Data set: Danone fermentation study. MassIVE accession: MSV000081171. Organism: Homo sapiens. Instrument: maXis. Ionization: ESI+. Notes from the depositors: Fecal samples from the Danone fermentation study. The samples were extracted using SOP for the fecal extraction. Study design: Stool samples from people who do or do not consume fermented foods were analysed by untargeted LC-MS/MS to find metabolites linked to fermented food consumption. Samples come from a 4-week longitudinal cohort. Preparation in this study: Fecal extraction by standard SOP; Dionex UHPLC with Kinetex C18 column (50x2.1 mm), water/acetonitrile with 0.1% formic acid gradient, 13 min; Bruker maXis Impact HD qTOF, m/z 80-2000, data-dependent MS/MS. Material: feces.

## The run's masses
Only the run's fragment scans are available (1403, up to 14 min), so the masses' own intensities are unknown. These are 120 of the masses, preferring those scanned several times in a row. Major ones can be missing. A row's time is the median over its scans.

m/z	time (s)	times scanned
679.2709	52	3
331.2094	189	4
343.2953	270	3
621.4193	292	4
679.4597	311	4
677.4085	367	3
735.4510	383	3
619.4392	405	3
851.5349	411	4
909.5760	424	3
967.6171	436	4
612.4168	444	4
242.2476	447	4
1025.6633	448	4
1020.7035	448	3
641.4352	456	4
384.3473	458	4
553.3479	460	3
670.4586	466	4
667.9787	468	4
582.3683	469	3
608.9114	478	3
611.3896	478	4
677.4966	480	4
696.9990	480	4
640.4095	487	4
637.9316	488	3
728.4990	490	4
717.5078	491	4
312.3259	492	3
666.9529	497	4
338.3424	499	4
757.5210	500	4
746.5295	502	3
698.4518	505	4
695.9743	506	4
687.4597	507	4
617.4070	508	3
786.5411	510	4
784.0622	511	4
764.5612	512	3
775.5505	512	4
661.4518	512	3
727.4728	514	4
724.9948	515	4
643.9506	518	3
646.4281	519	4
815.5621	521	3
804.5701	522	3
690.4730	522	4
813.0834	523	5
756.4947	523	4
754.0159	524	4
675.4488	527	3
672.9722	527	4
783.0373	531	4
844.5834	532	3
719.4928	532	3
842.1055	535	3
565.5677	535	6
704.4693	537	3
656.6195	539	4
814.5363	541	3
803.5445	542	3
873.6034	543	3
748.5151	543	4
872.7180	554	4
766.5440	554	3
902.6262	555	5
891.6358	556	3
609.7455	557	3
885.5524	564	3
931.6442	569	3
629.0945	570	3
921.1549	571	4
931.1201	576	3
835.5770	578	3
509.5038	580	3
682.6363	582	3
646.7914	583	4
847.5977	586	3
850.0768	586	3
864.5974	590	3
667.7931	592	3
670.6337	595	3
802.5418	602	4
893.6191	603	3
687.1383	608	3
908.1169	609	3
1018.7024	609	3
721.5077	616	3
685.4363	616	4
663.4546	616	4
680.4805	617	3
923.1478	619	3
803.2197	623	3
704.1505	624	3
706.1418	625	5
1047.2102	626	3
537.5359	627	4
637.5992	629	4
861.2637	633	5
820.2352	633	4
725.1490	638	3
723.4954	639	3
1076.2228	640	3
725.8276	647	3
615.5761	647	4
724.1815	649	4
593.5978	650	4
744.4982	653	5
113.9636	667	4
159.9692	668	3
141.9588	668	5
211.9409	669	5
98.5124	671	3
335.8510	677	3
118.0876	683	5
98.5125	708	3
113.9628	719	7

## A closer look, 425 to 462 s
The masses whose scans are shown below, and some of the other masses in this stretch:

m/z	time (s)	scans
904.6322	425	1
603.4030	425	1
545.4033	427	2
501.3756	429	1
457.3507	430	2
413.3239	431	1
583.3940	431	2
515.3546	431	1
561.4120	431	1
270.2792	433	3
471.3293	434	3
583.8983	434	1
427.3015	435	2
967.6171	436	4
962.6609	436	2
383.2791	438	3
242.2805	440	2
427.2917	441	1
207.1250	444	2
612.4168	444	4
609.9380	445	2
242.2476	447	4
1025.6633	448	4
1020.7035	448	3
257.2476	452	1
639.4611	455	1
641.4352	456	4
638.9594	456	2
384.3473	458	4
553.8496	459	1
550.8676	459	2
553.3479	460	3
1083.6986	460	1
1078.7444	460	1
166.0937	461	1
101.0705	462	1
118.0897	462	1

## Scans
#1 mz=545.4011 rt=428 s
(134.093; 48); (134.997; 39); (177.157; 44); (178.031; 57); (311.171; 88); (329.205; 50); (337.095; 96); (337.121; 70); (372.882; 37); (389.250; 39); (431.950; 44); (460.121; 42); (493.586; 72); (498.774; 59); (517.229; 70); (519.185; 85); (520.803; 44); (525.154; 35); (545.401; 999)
Tentative composition C28H58NaO8+. This ion alone may not settle the call.

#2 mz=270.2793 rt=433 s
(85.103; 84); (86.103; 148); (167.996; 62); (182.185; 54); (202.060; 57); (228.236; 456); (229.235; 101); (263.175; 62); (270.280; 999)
Ion formula C17H36NO+; adduct and structure open. This scan alone may not settle the call.

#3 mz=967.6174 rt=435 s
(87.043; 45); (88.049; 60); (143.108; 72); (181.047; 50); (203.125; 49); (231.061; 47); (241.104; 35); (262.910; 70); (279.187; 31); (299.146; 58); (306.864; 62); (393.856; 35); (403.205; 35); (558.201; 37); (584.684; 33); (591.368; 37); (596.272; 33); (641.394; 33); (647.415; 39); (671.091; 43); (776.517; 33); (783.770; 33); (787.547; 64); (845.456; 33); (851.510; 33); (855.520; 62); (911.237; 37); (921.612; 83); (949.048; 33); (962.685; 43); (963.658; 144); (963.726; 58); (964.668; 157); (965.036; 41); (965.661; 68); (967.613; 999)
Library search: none. No formula scored well. Mass differences fit CH2O2 to 921.612. Fragments with one fitting formula: 87.043 C4H7O2+.

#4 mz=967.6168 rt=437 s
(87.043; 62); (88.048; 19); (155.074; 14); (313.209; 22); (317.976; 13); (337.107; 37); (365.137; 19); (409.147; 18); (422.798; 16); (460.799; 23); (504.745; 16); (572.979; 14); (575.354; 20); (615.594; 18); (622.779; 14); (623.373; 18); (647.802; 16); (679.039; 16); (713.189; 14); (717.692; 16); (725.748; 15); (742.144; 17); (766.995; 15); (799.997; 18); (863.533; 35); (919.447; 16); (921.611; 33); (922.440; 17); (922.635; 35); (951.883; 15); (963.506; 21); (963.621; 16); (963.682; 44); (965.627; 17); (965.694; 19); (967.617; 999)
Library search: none. No formula scored well. Mass differences fit CH2O2 to 921.611. Fragments with one fitting formula: 87.043 C4H7O2+.

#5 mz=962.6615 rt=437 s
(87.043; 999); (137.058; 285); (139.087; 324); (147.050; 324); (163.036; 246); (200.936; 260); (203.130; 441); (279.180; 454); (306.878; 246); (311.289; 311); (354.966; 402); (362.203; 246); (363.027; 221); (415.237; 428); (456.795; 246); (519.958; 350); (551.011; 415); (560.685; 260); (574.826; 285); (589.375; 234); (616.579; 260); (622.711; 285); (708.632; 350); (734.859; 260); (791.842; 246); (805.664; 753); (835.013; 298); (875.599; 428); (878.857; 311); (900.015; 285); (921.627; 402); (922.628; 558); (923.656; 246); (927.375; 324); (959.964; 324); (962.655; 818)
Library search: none. No formula scored well. Fragments with one fitting formula: 139.087 C7H11N2O+, 87.043 C4H7O2+.

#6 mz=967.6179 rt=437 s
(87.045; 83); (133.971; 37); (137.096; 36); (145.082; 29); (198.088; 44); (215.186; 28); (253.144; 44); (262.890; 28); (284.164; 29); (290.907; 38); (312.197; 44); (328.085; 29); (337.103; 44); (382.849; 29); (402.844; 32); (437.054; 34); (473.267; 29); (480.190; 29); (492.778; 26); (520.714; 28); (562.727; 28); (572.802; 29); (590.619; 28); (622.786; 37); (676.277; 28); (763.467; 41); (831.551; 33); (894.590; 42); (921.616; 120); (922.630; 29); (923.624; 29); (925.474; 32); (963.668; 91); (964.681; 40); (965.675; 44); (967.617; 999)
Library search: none. No formula scored well. Mass differences fit CO2 to 923.624. Fragments with one fitting formula: 137.096 C9H13O+, 87.045 C4H7O2+.

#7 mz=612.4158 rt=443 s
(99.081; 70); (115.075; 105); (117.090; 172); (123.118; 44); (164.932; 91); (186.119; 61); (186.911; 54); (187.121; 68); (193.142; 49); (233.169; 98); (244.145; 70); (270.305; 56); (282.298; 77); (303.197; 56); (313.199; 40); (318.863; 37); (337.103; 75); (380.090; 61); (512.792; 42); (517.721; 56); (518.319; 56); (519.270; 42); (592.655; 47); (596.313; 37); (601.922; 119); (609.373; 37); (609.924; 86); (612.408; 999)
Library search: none. No formula scored well. Fragments with one fitting formula: 115.075 C6H11O2+, 99.081 C6H11O+.

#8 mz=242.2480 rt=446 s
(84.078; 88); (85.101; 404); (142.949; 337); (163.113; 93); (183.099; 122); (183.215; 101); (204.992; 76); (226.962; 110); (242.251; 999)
Tentative composition C15H32NO+.

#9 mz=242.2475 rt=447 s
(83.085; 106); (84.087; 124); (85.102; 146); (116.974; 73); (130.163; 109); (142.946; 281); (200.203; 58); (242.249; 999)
Tentative composition C15H32NO+.

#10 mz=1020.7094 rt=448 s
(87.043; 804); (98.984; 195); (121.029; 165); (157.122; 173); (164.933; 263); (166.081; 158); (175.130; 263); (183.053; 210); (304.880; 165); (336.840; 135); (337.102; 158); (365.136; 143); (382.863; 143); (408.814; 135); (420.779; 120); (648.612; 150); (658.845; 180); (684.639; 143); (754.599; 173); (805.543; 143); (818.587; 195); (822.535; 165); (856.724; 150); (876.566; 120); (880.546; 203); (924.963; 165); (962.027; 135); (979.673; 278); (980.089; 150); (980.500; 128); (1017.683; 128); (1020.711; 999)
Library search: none. No formula scored well. Fragments with one fitting formula: 157.122 C9H17O2+, 87.043 C4H7O2+.

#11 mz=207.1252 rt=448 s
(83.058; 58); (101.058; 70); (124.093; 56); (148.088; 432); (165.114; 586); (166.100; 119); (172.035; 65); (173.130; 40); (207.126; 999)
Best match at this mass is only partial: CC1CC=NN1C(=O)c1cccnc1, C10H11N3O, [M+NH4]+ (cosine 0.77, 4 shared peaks). No formula scored well. Mass differences fit C2H2O to 165.114.

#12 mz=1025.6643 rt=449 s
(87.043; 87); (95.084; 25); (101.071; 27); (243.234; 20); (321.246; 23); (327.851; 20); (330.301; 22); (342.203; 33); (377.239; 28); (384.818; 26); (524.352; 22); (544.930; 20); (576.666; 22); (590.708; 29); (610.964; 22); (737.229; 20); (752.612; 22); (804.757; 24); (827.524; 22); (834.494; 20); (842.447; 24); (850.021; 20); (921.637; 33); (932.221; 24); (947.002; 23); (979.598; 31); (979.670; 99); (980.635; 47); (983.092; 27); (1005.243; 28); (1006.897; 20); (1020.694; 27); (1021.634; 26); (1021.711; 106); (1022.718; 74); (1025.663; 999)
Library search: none. No formula scored well. Fragments with one fitting formula: 101.071 C4H9N2O+, 87.043 C4H7O2+.

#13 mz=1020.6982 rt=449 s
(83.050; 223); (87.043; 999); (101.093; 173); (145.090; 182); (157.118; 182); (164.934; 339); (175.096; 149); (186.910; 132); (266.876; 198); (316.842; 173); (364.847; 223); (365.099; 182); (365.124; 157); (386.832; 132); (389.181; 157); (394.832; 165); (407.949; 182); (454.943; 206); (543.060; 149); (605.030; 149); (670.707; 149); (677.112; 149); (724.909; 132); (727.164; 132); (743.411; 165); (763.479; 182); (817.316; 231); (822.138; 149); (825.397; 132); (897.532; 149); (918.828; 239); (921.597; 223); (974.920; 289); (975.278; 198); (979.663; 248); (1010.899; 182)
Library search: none. No formula scored well. Fragments with one fitting formula: 87.043 C4H7O2+, 83.050 C5H7O+.

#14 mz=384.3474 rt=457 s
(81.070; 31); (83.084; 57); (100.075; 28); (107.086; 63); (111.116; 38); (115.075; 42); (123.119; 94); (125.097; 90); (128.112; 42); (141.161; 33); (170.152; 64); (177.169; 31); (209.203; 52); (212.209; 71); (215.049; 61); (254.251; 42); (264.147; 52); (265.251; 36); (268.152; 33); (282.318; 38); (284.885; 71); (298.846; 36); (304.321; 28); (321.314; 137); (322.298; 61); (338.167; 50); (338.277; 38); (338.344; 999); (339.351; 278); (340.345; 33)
Ion formula C23H46NO3+; adduct and structure open.

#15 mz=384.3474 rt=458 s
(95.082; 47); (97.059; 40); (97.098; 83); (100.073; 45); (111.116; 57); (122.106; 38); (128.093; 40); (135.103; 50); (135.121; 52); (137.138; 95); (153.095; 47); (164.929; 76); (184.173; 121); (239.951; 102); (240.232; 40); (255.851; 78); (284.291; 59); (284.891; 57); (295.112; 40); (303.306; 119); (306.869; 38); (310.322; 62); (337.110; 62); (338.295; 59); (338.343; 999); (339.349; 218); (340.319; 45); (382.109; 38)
Likely 4-hydroxy-1-octadecylpyrrolidine-2-carboxylic acid, CCCCCCCCCCCCCCCCCCN1CC(O)CC1C(=O)O or a close isomer (C23H45NO3, [M+H]+).
Candidates for C23H45NO3 [M+H]+, with the chance of each: 4-hydroxy-1-octadecylpyrrolidine-2-carboxylic acid, CCCCCCCCCCCCCCCCCCN1CC(O)CC1C(=O)O (14%); none of these (86%)
Peaks: m/z 111.116 C8H15+; m/z 240.232 C15H30NO+; m/z 303.306 C22H39+; m/z 338.343 C22H44NO+; m/z 340.319 C21H42NO2+

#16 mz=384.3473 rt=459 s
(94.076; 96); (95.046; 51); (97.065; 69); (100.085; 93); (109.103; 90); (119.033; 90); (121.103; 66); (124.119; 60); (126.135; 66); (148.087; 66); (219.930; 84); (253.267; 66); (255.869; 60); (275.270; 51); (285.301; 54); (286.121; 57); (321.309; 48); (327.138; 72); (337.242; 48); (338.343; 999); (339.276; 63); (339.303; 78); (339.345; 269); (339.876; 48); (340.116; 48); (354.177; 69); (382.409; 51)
Tentative composition C23H46NO3+.
Peaks: m/z 97.065 C6H9O+; m/z 338.343 C22H44NO+

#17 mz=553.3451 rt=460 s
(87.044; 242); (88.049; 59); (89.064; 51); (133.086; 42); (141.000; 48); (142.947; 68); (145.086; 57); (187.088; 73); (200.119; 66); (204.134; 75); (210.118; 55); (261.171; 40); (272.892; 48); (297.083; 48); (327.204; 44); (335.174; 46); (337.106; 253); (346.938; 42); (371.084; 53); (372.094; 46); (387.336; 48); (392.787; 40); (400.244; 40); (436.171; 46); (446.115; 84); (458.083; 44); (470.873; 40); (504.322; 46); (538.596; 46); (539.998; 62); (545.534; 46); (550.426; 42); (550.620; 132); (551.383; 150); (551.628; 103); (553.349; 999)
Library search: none. No formula scored well. Fragments with one fitting formula: 145.086 C7H13O3+, 133.086 C6H13O3+, 87.044 C4H7O2+.

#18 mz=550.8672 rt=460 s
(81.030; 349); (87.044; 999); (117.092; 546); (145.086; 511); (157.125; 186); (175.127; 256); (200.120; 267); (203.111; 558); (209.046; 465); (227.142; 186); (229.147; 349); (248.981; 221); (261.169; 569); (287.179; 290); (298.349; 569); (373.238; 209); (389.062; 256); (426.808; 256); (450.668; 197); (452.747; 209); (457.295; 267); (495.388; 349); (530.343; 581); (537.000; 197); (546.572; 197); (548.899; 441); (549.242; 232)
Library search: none. No formula scored well. Fragments with one fitting formula: 145.086 C7H13O3+, 87.044 C4H7O2+.

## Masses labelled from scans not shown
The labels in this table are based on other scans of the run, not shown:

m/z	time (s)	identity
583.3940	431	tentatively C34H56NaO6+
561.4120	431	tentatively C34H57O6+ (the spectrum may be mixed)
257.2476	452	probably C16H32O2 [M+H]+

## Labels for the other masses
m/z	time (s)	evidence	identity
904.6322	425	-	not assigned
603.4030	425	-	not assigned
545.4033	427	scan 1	tentatively C28H58NaO8+
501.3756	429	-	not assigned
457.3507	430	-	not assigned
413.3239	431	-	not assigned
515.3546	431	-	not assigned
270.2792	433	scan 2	probably C17H36NO+
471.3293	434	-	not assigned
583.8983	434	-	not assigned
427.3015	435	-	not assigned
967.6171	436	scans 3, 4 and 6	not assigned
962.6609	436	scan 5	not assigned
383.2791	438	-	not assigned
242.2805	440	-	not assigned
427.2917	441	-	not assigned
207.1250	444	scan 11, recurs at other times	not assigned (perhaps background, or a peak's tail)
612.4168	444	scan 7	not assigned
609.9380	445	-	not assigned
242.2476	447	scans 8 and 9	tentatively C15H32NO+
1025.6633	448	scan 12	not assigned
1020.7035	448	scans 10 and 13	not assigned
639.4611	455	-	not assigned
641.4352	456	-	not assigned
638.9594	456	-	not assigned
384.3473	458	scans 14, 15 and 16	likely 4-hydroxy-1-octadecylpyrrolidine-2-carboxylic acid or an isomer, C23H45NO3 [M+H]+
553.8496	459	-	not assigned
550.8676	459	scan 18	not assigned
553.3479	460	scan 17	not assigned
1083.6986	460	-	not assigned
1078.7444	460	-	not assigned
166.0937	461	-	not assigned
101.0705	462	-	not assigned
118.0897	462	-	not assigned